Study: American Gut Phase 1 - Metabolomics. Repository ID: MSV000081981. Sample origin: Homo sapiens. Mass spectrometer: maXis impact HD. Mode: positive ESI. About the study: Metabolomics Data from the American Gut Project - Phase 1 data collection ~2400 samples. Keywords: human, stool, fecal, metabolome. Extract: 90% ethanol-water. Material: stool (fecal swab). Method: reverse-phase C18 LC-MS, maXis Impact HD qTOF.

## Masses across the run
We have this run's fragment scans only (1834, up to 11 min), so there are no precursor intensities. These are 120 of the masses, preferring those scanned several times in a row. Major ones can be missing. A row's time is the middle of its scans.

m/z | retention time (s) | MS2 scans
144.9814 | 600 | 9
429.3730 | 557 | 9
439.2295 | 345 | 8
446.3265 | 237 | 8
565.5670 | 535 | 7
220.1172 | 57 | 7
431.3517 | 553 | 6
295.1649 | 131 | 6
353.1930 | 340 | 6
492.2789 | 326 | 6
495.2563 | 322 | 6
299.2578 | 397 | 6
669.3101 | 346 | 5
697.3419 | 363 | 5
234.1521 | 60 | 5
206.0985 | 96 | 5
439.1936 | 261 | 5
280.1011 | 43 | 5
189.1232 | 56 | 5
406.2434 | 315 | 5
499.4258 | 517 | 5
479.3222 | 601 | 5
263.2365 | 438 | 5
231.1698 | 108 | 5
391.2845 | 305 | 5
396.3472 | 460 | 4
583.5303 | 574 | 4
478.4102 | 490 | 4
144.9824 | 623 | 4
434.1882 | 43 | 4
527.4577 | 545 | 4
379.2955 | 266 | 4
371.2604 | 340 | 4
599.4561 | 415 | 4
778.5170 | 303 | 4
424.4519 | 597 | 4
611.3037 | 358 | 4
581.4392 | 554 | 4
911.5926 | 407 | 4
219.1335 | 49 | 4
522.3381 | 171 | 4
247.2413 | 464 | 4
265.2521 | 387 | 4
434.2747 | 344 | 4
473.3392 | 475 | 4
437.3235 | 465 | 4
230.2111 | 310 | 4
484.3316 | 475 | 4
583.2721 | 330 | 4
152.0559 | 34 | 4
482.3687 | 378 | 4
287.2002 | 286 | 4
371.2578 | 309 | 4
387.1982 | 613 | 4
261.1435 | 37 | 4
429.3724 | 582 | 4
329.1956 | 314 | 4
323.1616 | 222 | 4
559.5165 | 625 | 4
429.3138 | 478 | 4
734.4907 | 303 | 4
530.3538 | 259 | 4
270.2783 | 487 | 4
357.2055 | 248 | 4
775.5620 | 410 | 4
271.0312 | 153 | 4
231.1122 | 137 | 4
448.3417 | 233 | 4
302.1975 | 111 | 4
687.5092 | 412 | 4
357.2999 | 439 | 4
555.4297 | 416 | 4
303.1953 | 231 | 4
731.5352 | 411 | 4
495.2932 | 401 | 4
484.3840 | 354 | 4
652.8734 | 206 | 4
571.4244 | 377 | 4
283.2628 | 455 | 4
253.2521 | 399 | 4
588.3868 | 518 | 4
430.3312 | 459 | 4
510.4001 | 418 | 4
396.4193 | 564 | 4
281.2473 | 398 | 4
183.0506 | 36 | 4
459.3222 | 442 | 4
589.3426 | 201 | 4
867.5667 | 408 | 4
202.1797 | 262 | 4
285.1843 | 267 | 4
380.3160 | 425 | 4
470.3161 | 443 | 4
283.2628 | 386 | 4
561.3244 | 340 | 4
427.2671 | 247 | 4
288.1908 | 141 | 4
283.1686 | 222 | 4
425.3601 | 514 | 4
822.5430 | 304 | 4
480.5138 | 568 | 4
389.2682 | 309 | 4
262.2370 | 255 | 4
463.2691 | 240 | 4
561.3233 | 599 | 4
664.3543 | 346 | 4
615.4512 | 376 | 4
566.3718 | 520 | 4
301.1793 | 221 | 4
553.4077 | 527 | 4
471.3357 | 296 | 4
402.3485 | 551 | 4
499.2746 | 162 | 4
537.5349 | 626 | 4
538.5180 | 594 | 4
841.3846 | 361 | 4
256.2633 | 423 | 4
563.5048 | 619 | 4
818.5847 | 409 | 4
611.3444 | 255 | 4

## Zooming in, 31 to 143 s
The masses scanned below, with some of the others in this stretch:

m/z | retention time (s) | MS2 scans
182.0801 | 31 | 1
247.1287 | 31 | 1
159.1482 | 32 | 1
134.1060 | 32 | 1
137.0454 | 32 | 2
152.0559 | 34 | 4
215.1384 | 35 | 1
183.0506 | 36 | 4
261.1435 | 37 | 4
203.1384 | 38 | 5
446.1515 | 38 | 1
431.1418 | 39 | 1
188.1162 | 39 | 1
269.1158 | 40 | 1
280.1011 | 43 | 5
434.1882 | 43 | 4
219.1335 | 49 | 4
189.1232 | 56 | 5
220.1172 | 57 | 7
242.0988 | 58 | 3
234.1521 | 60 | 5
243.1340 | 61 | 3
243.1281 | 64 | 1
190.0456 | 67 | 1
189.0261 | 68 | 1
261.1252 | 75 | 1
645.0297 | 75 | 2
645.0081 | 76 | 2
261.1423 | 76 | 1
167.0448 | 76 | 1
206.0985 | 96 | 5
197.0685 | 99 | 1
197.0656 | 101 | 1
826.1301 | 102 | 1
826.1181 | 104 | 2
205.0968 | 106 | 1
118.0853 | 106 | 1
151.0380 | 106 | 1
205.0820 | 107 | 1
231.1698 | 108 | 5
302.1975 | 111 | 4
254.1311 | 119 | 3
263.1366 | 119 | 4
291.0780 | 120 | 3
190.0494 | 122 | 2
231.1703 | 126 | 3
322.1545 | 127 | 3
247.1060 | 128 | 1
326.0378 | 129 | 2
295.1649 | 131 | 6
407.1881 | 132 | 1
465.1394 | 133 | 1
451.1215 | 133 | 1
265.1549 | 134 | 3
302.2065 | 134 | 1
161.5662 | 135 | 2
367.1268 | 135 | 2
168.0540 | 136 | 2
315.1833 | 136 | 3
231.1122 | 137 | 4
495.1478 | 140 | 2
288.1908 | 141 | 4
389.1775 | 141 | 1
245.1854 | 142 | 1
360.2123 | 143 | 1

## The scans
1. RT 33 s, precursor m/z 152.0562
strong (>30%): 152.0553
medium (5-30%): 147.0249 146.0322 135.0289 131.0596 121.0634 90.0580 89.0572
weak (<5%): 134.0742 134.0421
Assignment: Ion formula C5H6N5O+; adduct and structure open.

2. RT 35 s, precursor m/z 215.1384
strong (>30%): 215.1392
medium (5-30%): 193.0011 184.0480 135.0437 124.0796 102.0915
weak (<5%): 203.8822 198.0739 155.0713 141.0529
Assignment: Ion formula C10H19N2O3+; adduct and structure open. This scan alone may not settle the call.

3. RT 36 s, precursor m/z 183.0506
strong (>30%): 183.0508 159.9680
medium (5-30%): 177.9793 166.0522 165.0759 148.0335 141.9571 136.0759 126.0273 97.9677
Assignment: Tentative composition C6H7N4O3+. This scan alone may not settle the call.

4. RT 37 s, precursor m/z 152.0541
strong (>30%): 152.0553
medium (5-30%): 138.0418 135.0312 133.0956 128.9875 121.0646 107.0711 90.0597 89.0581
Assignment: Tentative composition C4H10NO5+. This scan alone may not settle the call.

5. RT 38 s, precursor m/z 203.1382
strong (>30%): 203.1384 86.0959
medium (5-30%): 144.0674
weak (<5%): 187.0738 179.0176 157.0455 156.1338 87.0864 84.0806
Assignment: Ion C9H19N2O3+, likely [M+H]+ of C9H18N2O3; structure open. (p = 0.81).
Peak formulas, by exact mass:
- 84.0806 C5H10N+
- 86.0959 C5H12N+
- 203.1384 C9H19N2O3+ precursor
Candidates for C9H18N2O3 [M+H]+, with the chance of each:
- Leu-ala, CC(C)CC(N)C(=O)NC(C)C(=O)O: 14%
- Ala-Ile, CCC(C)C(NC(=O)C(C)N)C(=O)O: 5%
- Ala-Leu, CC(C)CC(NC(=O)C(C)N)C(=O)O: 3%
- other: 78%

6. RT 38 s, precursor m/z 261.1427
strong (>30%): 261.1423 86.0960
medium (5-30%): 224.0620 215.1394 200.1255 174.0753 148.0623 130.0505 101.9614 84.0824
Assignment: Ion C11H21N2O5+, likely [M+H]+ of C11H20N2O5; structure open. (p = 0.76). Class: Carboxylic acids and derivatives. This scan alone may not settle the call.
Peak formulas, by exact mass:
- 86.0960 C5H12N+
- 148.0623 C8H8N2O+•
- 174.0753 C7H12NO4+
- 261.1423 C11H21N2O5+ precursor

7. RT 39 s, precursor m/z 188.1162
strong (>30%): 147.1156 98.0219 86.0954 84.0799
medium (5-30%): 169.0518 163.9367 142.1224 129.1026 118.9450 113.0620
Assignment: Low-mass fragments fit 142.1224 C8H16NO+, 86.0954 C5H12N+, 84.0799 C5H10N+. No confident formula. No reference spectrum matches.

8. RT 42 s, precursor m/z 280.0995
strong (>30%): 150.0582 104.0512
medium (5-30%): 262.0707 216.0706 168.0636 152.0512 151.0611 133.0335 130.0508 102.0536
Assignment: Tentative composition C14H18NO3S+.

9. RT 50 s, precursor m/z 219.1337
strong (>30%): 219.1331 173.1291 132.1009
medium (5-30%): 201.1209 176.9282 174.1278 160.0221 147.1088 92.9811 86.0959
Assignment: Ion C9H19N2O4+, likely [M+H]+ of C9H18N2O4; structure open. This scan alone may not settle the call. (p = 0.83).
Peak formulas, by exact mass:
- 86.0959 C5H12N+
- 132.1009 C6H14NO2+
- 219.1331 C9H19N2O4+ precursor
Candidates for C9H18N2O4 [M+H]+, with the chance of each:
- Serylleucine, CC(C)CC(NC(=O)C(N)CO)C(=O)O: 18%
- CC(C)CC(NC(=O)C(O)CN)C(=O)O: 4%
- other: 78%

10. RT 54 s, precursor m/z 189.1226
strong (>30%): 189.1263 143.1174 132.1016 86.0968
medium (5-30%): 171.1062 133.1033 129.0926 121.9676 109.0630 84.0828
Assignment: Ion C8H17N2O3+, likely [M+H]+ of C8H16N2O3; structure open. (p = 0.93). Class: Carboxylic acids and derivatives. This scan alone may not settle the call.
Peak formulas, by exact mass:
- 86.0968 C5H12N+
- 132.1016 C6H14NO2+
- 143.1174 C7H15N2O+
Candidates for C8H16N2O3 [M+H]+, with the chance of each:
- Gly-Ile, CCC(C)C(NC(=O)CN)C(=O)O: 15%
- other: 85%

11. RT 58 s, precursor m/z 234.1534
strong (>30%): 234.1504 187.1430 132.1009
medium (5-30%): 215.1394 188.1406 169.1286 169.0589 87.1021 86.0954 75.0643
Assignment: No confident formula. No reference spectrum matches.

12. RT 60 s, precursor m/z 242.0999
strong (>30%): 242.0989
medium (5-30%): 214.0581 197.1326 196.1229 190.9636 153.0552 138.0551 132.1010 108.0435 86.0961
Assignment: Ion formula C9H17NNaO5+; adduct and structure open. Another ion of the same compound would help confirm this.

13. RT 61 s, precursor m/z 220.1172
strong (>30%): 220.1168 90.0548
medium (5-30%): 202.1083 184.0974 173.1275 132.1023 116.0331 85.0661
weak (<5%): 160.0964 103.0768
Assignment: Ion C9H18NO5+, likely [M+H]+ of C9H17NO5; structure open.

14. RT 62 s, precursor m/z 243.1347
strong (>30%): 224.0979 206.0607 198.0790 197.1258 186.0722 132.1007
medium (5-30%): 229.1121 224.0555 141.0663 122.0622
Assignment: Tentative composition C11H19N2O4+. This scan alone may not settle the call.

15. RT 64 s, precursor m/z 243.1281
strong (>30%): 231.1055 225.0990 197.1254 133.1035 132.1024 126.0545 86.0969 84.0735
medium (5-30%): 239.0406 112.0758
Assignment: Low-mass fragments fit 112.0758 C6H10NO+. No confident formula. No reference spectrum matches.

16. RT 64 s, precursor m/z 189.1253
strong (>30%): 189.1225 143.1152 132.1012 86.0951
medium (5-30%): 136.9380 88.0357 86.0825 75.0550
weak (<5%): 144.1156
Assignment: No confident formula. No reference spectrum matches.

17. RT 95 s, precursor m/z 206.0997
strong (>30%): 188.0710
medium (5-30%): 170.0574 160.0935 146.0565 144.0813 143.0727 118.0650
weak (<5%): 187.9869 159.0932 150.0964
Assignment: Tentative composition C11H13N2O2+. What was isolated is the M+1 isotope of that ion.

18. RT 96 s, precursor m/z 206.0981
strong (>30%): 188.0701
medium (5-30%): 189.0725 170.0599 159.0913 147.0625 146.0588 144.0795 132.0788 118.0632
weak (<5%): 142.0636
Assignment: Low-mass fragments fit 144.0795 C10H10N+. No confident formula. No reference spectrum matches.

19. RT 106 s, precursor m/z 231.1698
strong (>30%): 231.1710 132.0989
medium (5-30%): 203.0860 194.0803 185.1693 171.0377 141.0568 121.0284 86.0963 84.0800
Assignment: Low-mass fragments fit 86.0963 C5H12N+, 84.0800 C5H10N+. No confident formula. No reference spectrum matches.

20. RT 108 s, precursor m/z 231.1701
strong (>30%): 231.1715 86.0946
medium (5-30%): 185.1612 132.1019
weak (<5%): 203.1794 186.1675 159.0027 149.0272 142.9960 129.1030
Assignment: Low-mass fragments fit 132.1019 C6H14NO2+. No confident formula. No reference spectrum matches.

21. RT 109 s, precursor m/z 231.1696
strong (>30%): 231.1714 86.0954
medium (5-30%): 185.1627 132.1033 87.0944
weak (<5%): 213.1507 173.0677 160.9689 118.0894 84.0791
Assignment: Losses from the precursor: CH2O2 to 185.1627. Low-mass fragments fit 86.0954 C5H12N+. Candidate ion formulas, none certain: C11H23N2O3+, score 0.09. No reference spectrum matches.

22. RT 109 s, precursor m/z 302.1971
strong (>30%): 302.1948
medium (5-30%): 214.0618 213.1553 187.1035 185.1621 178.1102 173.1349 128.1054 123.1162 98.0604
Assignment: Tentative composition C15H28NO5+. This scan alone may not settle the call.

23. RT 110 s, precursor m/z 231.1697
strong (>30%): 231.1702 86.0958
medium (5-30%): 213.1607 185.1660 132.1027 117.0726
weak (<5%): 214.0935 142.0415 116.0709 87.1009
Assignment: Ion C11H23N2O3+, likely [M+H]+ of C11H22N2O3; structure open. (p = 0.93). Class: Carboxylic acids and derivatives. This scan alone may not settle the call.
Peak formulas, by exact mass:
- 86.0958 C5H12N+
- 231.1702 C11H23N2O3+ precursor
Candidates for C11H22N2O3 [M+H]+, with the chance of each:
- Valylleucine, CC(C)CC(NC(=O)C(N)C(C)C)C(=O)O: 7%
- ValylIsoleucine, CCC(C)C(NC(=O)C(N)C(C)C)C(=O)O: 6%
- Leucylvaline, CC(C)CC(N)C(=O)NC(C(=O)O)C(C)C: 5%
- CCCCNCC(=O)NC(C(=O)O)C(C)C: 3%
- 2-(5-aminopentanoylamino)-4-methylpentanoic acid, CC(C)CC(NC(=O)CCCCN)C(=O)O: 3%
- other: 76%

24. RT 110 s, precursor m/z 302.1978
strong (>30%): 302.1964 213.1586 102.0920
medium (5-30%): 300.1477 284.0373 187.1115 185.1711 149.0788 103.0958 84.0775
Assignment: No confident formula. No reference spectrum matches.

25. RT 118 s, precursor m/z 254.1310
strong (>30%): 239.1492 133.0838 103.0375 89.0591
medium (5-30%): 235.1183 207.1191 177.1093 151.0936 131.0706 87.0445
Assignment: No confident formula. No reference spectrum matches.

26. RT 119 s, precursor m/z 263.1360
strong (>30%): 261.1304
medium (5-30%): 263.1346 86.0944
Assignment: Tentative composition C12H20N2NaO3+. Another ion of the same compound would help confirm this.

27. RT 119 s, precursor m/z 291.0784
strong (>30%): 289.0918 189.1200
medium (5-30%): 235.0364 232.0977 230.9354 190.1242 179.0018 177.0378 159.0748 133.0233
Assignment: Low-mass fragments fit 159.0748 C6H11N2O3+. No confident formula. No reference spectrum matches.

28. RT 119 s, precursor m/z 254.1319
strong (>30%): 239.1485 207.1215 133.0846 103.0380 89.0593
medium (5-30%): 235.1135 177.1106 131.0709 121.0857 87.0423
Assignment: Low-mass fragments fit 103.0380 C4H7O3+. No confident formula. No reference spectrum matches.

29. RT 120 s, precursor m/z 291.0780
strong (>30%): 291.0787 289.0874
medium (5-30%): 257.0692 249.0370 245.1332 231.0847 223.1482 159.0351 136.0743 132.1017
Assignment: Losses from the precursor: C5H8O4 to 159.0351. No confident formula. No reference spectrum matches.

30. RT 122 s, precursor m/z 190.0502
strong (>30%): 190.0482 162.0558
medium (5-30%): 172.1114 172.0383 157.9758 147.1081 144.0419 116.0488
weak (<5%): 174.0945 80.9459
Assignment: Ion formula C10H8NO3+; adduct and structure open. This scan alone may not settle the call.

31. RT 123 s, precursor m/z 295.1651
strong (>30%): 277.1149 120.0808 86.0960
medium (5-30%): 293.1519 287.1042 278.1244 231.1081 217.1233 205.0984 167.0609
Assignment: Low-mass fragments fit 120.0808 C8H10N+, 86.0960 C5H12N+. No confident formula. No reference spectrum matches.

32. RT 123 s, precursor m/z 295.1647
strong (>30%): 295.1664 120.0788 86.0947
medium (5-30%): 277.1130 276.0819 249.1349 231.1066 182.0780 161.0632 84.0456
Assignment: Ion C15H23N2O4+, likely [M+H]+ of C15H22N2O4; structure open. Much of the strong signal is not assigned to this ion.

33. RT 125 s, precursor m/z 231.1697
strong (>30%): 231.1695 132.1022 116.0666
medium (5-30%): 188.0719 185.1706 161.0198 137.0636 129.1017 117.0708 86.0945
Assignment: Tentative composition C11H23N2O3+.

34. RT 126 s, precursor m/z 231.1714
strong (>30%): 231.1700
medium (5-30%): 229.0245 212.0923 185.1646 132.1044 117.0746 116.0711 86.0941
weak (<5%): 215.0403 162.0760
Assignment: Losses from the precursor: CH2O2 to 185.1646. No confident formula. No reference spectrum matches.

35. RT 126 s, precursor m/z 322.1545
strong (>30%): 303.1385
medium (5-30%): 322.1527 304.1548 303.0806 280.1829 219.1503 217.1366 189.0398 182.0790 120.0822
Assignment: Tentative composition C19H20N3O2+. This scan alone may not settle the call.

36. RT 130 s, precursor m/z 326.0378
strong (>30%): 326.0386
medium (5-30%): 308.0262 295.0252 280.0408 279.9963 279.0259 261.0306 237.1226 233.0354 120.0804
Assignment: Losses from the precursor: H2O to 308.0262, C2H6O to 279.9963. Low-mass fragments fit 120.0804 C8H10N+. No confident formula. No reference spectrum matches.

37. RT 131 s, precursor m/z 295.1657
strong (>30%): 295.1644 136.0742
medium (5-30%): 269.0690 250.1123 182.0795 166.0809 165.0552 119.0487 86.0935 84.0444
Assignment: Ion C15H23N2O4+, likely [M+H]+ of C15H22N2O4; structure open. (p = 0.80).
Peak formulas, by exact mass:
- 84.0444 C4H6NO+
- 119.0487 C8H7O+
- 136.0742 C8H10NO+
- 182.0795 C9H12NO3+
- 295.1644 C15H23N2O4+ precursor

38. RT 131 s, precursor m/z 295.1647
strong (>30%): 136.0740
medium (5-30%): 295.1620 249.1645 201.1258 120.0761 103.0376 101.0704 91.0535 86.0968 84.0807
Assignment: Ion C15H23N2O4+, likely [M+H]+ of C15H22N2O4; structure open. (p = 0.98).
Peak formulas, by exact mass:
- 84.0807 C5H10N+
- 86.0968 C5H12N+
- 91.0535 C7H7+
- 101.0704 C4H9N2O+
- 103.0376 C4H7O3+
- 136.0740 C8H10NO+
- 201.1258 C14H17O+
- 295.1620 C15H23N2O4+ precursor
Candidates for C15H22N2O4 [M+H]+, with the chance of each:
- H-Tyr-Leu-OH, CC(C)CC(NC(=O)C(N)Cc1ccc(O)cc1)C(=O)O: 15%
- H-Tyr-Ile-OH, CCC(C)C(NC(=O)C(N)Cc1ccc(O)cc1)C(=O)O: 7%
- H-Leu-Tyr-OH, CC(C)CC(N)C(=O)NC(Cc1ccc(O)cc1)C(=O)O: 3%
- other: 75%

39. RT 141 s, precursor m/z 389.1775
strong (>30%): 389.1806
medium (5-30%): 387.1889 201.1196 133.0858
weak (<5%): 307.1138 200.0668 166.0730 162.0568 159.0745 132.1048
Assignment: Low-mass fragments fit 133.0858 C6H13O3+. No confident formula. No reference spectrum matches.

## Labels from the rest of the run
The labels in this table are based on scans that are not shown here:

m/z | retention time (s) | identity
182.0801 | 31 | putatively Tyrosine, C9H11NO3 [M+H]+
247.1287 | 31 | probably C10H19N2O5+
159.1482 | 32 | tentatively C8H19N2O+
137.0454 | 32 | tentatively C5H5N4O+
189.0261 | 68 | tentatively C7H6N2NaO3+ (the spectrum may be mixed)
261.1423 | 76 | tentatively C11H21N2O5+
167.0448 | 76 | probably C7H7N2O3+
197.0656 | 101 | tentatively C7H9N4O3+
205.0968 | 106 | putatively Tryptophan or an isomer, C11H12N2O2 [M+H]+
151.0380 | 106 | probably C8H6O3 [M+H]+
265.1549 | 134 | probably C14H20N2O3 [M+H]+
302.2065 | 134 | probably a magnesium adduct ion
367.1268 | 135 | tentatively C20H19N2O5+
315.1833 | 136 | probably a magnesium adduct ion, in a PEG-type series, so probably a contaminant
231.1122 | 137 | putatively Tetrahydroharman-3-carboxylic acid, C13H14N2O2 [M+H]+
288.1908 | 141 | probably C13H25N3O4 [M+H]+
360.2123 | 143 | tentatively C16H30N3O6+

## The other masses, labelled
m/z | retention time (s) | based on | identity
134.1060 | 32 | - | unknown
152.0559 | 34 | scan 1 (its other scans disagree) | probably C5H6N5O+
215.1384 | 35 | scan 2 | probably C10H19N2O3+
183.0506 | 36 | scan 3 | tentatively C6H7N4O3+
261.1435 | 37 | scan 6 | probably C11H20N2O5 [M+H]+
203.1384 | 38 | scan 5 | probably C9H18N2O3 [M+H]+
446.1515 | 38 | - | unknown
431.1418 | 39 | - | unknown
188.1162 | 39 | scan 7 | unknown
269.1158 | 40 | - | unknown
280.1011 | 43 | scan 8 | tentatively C14H18NO3S+
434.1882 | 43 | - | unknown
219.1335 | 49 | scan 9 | probably C9H18N2O4 [M+H]+
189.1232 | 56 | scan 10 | probably C8H16N2O3 [M+H]+
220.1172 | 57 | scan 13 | probably C9H17NO5 [M+H]+
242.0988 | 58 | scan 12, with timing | probably [M+Na]+ of the molecule that gives 220.1172 (C9H17NO5)
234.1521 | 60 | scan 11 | unknown
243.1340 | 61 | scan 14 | tentatively C11H19N2O4+
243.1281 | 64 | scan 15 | unknown
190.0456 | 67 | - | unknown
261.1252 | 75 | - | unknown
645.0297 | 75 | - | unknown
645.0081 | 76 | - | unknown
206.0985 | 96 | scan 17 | perhaps an isotope peak of C11H13N2O2+
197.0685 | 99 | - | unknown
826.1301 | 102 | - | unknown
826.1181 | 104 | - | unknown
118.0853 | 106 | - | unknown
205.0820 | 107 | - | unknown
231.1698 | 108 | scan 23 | probably C11H22N2O3 [M+H]+
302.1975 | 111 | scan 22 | tentatively C15H28NO5+
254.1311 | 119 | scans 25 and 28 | unknown
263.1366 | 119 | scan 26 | tentatively C12H20N2NaO3+
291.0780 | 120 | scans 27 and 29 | unknown
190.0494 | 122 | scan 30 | probably C10H8NO3+
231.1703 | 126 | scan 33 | tentatively C11H23N2O3+
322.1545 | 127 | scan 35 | tentatively C19H20N3O2+
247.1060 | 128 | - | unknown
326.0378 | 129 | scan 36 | unknown
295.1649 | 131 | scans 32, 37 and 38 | probably C15H22N2O4 [M+H]+ (the spectrum may be mixed)
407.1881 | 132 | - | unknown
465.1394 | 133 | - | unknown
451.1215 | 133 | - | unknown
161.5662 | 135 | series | likely a PEG-type polymer or detergent, in a series with steps of C2H4O
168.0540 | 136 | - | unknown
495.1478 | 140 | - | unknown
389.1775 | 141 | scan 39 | unknown
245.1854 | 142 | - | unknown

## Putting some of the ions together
- At 57 s, 2 masses probably come from one molecule, C9H17NO5: 220.1172 [M+H]+ and 242.0988 [M+Na]+.